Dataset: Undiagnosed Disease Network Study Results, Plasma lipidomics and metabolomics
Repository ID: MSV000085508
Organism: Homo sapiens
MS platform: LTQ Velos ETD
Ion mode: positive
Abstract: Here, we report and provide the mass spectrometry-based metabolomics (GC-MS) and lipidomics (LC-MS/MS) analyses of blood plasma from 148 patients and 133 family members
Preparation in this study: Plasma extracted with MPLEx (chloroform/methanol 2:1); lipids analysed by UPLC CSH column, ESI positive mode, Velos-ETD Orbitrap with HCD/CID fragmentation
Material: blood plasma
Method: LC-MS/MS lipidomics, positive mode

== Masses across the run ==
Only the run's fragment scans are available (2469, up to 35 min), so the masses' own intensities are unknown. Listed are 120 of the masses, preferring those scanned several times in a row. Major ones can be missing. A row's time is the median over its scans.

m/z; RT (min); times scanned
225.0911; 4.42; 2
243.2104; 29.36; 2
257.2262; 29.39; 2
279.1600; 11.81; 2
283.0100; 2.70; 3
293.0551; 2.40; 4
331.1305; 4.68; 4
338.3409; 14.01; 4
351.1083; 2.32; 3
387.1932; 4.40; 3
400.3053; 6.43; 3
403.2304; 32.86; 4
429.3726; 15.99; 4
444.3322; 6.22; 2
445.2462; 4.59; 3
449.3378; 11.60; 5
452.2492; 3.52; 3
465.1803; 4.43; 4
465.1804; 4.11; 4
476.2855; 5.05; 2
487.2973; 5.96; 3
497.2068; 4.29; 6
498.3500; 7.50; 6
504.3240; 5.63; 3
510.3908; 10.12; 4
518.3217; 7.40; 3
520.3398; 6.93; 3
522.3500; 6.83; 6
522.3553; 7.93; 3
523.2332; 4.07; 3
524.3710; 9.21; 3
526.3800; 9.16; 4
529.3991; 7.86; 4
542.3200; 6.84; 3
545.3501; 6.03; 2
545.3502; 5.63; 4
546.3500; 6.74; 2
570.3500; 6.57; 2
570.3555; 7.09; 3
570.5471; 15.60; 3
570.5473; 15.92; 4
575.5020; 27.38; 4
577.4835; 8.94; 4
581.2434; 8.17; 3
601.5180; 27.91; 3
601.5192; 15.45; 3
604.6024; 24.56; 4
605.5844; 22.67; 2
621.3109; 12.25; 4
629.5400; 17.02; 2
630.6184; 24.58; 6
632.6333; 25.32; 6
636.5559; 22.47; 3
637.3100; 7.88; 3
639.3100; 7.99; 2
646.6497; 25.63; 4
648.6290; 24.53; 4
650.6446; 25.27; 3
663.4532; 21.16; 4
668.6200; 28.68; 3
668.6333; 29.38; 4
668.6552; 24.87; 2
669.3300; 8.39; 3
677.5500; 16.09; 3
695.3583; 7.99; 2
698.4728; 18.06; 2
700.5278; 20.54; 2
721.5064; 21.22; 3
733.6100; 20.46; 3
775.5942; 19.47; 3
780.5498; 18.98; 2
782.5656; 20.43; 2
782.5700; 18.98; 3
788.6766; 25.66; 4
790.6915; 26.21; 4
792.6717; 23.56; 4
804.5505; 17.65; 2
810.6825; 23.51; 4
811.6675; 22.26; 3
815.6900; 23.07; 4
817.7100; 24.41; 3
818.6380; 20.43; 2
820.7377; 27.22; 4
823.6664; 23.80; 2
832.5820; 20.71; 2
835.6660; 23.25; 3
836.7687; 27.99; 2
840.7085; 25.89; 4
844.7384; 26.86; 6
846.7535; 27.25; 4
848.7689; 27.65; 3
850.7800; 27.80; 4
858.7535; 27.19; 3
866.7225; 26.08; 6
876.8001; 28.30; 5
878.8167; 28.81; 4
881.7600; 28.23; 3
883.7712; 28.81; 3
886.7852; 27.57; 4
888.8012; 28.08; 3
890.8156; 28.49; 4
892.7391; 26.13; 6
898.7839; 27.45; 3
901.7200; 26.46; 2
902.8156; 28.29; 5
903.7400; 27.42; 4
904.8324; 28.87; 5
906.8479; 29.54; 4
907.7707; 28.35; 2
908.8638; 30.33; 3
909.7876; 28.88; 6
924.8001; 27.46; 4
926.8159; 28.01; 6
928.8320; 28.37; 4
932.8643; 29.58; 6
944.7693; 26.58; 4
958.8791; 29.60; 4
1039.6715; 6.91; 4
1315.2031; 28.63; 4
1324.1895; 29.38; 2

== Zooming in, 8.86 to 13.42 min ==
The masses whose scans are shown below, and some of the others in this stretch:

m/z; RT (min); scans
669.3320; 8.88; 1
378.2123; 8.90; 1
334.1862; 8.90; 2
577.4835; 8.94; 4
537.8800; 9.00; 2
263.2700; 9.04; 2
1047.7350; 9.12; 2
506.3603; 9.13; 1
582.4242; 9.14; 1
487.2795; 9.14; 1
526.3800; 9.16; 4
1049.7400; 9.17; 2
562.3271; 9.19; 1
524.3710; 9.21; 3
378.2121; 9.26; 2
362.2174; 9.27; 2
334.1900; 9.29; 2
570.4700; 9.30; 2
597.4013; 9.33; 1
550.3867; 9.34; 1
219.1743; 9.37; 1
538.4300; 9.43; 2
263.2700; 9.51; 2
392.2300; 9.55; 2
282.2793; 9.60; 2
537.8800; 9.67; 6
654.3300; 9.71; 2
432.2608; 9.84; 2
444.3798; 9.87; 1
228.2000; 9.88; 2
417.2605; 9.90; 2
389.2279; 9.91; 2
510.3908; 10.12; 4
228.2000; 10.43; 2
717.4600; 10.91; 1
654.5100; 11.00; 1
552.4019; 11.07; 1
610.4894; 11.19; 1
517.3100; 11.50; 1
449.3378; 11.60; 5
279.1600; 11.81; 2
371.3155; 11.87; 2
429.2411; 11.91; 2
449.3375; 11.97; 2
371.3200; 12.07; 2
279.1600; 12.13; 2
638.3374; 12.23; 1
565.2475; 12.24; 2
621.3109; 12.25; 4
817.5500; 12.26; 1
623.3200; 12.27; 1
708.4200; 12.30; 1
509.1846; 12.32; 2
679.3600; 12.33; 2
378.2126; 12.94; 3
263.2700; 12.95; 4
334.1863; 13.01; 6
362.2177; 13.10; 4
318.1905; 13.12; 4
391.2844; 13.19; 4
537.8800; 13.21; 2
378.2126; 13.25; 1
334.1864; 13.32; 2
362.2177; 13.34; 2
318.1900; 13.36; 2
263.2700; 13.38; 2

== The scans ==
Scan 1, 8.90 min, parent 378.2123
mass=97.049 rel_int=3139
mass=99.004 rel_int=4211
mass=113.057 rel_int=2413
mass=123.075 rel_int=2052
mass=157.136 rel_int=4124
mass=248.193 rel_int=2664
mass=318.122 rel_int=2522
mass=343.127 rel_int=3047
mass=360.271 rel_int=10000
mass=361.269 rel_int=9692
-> No confident match or formula.

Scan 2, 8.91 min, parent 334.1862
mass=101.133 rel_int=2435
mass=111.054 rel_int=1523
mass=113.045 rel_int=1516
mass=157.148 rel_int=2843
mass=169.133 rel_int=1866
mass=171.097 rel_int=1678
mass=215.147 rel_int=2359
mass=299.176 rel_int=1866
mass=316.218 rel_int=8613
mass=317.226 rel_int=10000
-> Best ion formula, uncertain: C15H28NO7+. This scan alone may not settle the call.

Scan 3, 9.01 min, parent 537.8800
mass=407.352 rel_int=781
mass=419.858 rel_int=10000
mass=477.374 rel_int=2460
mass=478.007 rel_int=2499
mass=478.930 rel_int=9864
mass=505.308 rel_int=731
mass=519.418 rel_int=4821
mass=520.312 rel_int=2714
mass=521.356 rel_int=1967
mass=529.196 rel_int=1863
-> Likely inorganic or metal-containing ion. This scan alone may not settle the call. Estimated probability 0.78.

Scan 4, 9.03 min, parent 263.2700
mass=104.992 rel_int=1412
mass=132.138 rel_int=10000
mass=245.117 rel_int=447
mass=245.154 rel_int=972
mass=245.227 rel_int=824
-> Best ion formula, uncertain: C14H35N2O2+. Estimated probability 0.74.

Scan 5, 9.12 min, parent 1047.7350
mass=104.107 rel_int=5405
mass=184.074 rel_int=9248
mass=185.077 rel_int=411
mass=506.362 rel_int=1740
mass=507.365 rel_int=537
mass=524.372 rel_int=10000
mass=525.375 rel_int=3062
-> Composition C52H109N2O14P2+; not identified further. Estimated probability 0.99. Class: Glycerophospholipids.

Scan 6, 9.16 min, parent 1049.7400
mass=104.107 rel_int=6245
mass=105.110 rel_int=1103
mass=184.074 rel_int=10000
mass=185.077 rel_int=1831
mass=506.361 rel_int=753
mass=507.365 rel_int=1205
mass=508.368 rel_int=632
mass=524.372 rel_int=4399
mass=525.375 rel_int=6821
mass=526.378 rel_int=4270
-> Composition C52H109N2O14P2+; not identified further. What was isolated is the M+2 isotope of that ion.

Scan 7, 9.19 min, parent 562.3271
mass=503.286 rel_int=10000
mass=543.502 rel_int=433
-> Composition C26H54KNO7P+; not identified further. This scan alone may not settle the call.

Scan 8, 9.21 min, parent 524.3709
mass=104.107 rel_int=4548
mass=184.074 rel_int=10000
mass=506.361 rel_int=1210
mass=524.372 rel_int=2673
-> [M+H]+ of LPC 18:0, C26H54NO7P (rule-based lipid annotation). The spectrum gives chain length, not branching or attachment site.

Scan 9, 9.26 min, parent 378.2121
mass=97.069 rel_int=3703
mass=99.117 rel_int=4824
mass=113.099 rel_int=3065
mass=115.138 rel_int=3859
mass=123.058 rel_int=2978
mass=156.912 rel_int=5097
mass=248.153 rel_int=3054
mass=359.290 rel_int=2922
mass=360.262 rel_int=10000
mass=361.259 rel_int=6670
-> Small ions: 99.117 C7H15+.

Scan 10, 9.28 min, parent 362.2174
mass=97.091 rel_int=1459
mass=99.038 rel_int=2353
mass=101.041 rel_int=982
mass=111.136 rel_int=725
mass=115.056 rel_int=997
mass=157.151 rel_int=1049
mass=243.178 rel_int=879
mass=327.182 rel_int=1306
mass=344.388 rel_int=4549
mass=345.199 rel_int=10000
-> Composition C17H32NO7+; not identified further. This scan alone may not settle the call.

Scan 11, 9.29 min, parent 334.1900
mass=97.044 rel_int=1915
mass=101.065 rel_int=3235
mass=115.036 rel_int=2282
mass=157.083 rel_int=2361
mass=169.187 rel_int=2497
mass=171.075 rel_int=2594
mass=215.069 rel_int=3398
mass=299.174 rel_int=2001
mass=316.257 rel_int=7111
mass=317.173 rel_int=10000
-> Unassigned.

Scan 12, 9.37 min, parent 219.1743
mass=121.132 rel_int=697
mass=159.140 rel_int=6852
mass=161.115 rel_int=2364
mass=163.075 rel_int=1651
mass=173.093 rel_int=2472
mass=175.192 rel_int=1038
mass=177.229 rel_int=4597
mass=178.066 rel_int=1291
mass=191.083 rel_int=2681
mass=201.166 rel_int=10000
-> Best ion formula, uncertain: C15H23O+. This scan alone may not settle the call.

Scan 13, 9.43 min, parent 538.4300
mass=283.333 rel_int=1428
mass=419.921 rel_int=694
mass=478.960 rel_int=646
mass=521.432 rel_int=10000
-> Composition C28H60NO8+; not identified further. This scan alone may not settle the call.

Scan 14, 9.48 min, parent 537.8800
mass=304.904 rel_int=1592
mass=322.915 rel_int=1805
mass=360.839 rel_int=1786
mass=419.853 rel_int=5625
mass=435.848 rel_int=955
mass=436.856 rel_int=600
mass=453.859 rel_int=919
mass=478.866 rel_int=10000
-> Likely inorganic or metal-containing ion. Estimated probability 0.80.

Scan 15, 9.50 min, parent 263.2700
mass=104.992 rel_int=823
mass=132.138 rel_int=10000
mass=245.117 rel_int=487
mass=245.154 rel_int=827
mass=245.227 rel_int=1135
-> Best ion formula, uncertain: C14H35N2O2+. Estimated probability 0.74.

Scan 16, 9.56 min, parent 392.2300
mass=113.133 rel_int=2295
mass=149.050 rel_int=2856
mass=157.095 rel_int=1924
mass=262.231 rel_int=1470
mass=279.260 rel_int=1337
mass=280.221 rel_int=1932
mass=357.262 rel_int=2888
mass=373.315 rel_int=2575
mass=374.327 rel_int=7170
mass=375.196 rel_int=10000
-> Small ions: 113.133 C8H17+.

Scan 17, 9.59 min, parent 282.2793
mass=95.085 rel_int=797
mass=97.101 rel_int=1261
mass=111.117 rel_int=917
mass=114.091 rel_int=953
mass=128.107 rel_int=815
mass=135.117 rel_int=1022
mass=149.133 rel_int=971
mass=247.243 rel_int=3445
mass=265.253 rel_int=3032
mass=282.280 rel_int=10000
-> Losses from the precursor: NH3 to 265.253, H2O + NH3 to 247.243. Tentatively the lipid FA 18:1 amide (C18H35NO, [M+H]+). Estimated probability 0.53.

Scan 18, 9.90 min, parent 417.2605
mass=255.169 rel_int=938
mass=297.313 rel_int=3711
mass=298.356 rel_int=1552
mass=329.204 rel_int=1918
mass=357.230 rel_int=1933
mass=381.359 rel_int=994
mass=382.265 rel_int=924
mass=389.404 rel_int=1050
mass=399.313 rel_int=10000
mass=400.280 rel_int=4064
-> Best ion formula, uncertain: C18H42O8P+. This ion alone may not settle the call.

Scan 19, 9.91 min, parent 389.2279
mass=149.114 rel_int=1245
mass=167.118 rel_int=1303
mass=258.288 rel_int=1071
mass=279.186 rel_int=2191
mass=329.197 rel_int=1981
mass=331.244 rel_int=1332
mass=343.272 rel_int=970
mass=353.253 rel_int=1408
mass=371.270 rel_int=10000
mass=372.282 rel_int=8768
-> Losses from the precursor: HCl to 353.253. Small ions: 167.118 C9H15N2O+.

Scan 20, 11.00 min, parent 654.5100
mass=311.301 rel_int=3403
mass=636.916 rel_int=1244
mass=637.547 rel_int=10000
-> Likely inorganic or metal-containing ion. Estimated probability 0.80.

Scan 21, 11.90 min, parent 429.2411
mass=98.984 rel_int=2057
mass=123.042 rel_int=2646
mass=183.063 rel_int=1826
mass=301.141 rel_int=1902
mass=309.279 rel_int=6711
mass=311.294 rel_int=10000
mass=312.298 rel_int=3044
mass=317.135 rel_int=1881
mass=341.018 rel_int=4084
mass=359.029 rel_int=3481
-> No confident match or formula.

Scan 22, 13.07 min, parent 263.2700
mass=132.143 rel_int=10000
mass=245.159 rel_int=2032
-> Best ion formula, uncertain: C14H35N2O2+. This scan alone may not settle the call. Much of the strong signal is not assigned to this ion.

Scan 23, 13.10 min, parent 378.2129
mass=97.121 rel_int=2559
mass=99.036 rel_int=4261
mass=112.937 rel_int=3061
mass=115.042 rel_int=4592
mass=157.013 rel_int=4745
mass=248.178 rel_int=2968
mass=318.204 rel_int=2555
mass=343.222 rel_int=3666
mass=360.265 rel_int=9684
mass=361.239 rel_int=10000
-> Best ion formula, uncertain: C17H32NO8+. This scan alone may not settle the call.

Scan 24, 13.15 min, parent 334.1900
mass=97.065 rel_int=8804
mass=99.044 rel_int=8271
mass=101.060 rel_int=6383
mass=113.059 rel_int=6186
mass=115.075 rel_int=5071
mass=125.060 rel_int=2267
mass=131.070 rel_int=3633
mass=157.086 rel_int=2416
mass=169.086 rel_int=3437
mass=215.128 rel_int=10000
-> Small ions: 157.086 C8H13O3+, 115.075 C6H11O2+, 101.060 C5H9O2+, 99.044 C5H7O2+, 97.065 C6H9O+.

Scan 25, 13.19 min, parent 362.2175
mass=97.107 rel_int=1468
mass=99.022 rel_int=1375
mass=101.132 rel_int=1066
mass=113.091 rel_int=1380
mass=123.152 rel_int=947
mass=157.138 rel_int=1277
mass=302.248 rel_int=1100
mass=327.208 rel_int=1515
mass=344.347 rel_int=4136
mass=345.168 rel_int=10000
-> Composition C17H32NO7+; not identified further. This scan alone may not settle the call.

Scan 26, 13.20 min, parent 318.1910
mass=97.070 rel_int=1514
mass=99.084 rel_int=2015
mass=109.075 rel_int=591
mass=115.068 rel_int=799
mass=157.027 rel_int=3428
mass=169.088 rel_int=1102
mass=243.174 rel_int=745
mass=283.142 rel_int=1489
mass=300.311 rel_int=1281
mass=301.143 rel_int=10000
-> Composition C15H28NO6+; not identified further. This scan alone may not settle the call. Much of the strong signal is not assigned to this ion.

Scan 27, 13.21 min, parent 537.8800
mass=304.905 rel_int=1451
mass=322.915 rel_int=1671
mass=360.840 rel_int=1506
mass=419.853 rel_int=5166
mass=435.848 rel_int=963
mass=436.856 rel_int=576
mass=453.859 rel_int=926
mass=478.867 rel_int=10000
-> Likely inorganic or metal-containing ion. Estimated probability 0.80.

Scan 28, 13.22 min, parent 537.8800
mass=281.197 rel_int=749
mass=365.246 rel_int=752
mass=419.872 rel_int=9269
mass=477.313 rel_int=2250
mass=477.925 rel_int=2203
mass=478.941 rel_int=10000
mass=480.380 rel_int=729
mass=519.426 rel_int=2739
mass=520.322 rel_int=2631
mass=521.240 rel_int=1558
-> Likely inorganic or metal-containing ion. This scan alone may not settle the call. Estimated probability 0.78.

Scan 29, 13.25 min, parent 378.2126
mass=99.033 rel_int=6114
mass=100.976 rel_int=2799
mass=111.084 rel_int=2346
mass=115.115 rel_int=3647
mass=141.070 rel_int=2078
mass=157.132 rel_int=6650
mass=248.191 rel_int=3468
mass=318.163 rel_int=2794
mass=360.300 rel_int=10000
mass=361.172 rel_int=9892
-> Best ion formula, uncertain: C17H32NO8+. This scan alone may not settle the call.

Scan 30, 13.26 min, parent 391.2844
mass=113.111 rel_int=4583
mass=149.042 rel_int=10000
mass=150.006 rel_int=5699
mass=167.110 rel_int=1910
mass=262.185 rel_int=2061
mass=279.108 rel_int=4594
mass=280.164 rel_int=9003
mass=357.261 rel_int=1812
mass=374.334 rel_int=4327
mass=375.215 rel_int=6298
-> Best ion formula, uncertain: C24H39O4+. This scan alone may not settle the call. Much of the strong signal is not assigned to this ion.

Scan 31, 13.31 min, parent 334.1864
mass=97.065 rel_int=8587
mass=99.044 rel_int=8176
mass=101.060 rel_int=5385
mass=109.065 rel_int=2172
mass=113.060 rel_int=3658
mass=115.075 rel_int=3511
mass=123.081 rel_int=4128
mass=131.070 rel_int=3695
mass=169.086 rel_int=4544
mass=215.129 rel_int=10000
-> Best ion formula, uncertain: C15H28NO7+. This scan alone may not settle the call. Estimated probability 0.87.

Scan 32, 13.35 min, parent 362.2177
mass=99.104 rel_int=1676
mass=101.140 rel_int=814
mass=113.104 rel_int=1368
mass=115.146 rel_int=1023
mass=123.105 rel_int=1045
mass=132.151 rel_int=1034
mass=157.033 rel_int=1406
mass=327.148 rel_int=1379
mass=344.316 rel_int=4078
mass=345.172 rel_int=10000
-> Composition C17H32NO7+; not identified further. This scan alone may not settle the call.

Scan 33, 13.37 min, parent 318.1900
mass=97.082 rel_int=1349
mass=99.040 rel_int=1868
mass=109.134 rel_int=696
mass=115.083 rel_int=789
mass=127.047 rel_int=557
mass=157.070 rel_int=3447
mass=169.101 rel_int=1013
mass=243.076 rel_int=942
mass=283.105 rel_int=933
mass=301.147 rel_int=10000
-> Composition C15H28NO6+; not identified further. This scan alone may not settle the call. Much of the strong signal is not assigned to this ion.

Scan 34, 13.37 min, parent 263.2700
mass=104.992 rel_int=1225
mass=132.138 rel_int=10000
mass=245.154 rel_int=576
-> Best ion formula, uncertain: C14H35N2O2+. Estimated probability 0.74.

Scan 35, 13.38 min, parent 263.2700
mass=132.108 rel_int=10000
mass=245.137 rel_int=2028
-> Best ion formula, uncertain: C14H35N2O2+. This scan alone may not settle the call. Much of the strong signal is not assigned to this ion.

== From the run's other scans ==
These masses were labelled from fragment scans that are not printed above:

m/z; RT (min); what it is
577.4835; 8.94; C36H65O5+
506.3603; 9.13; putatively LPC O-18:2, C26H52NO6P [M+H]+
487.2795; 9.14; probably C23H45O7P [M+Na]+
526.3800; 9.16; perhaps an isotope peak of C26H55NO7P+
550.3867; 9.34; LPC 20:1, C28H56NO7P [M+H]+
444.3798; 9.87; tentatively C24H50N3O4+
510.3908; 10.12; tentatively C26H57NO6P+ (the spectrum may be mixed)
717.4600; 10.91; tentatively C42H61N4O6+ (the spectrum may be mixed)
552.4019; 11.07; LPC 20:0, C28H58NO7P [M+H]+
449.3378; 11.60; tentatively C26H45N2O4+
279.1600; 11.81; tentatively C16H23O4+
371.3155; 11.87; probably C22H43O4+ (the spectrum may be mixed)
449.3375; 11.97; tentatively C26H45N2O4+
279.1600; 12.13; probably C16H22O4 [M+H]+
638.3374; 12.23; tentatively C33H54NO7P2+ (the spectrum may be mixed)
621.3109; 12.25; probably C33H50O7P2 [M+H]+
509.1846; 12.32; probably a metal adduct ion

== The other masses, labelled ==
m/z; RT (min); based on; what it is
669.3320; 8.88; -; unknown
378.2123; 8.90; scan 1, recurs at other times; unknown (perhaps background, or a peak's tail)
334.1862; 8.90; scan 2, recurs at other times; tentatively C15H28NO7+ (perhaps background, or a peak's tail)
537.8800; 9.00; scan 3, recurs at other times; probably an inorganic or metal-containing ion (perhaps background, or a peak's tail)
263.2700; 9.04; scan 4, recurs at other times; tentatively C14H35N2O2+ (perhaps background, or a peak's tail)
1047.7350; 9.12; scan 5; C52H109N2O14P2+
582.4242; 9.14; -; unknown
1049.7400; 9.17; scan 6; perhaps an isotope peak of C52H109N2O14P2+
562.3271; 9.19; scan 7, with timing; probably [M+K]+ of the molecule that gives 524.3710 (LPC 18:0)
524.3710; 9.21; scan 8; LPC 18:0, C26H54NO7P [M+H]+
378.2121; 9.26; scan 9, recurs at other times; unknown (perhaps background, or a peak's tail)
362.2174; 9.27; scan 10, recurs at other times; probably C17H32NO7+ (perhaps background, or a peak's tail)
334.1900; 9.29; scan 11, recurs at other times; unknown (perhaps background, or a peak's tail)
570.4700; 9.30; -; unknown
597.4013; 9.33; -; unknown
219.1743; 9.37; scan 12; tentatively C15H23O+
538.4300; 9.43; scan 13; probably C28H60NO8+
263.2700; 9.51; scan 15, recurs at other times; tentatively C14H35N2O2+ (perhaps background, or a peak's tail)
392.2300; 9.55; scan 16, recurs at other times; unknown (perhaps background, or a peak's tail)
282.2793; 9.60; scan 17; tentatively FA 18:1 amide, C18H35NO [M+H]+, usually a lab contaminant
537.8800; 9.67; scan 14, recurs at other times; probably an inorganic or metal-containing ion (perhaps background, or a peak's tail)
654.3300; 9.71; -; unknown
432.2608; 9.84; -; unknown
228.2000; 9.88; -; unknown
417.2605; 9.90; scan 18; tentatively C18H42O8P+
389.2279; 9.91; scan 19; unknown
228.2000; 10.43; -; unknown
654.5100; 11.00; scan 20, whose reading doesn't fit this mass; unknown
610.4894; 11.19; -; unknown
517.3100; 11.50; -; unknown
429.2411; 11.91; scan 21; unknown
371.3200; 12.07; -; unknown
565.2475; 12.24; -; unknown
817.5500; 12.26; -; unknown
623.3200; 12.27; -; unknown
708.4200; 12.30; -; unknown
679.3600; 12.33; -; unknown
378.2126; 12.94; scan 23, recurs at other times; tentatively C17H32NO8+ (perhaps background, or a peak's tail)
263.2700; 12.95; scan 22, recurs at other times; tentatively C14H35N2O2+ (the spectrum may be mixed) (perhaps background, or a peak's tail)
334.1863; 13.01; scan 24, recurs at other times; unknown (perhaps background, or a peak's tail)
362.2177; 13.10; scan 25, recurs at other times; probably C17H32NO7+ (perhaps background, or a peak's tail)
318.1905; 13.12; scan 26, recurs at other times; probably C15H28NO6+ (the spectrum may be mixed) (perhaps background, or a peak's tail)
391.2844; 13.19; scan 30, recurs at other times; tentatively C24H39O4+ (the spectrum may be mixed) (perhaps background, or a peak's tail)
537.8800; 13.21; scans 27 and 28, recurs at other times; probably an inorganic or metal-containing ion (perhaps background, or a peak's tail)
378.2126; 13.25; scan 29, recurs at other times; tentatively C17H32NO8+ (perhaps background, or a peak's tail)
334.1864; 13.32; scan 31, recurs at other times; tentatively C15H28NO7+ (perhaps background, or a peak's tail)
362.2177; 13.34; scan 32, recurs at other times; probably C17H32NO7+ (perhaps background, or a peak's tail)
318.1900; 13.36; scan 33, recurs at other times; probably C15H28NO6+ (the spectrum may be mixed) (perhaps background, or a peak's tail)
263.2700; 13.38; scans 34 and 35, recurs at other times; tentatively C14H35N2O2+ (perhaps background, or a peak's tail)

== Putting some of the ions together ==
- At 9.21 min, 2 masses probably come from one molecule, LPC 18:0 (C26H54NO7P): 524.3710 [M+H]+ and 562.3271 [M+K]+.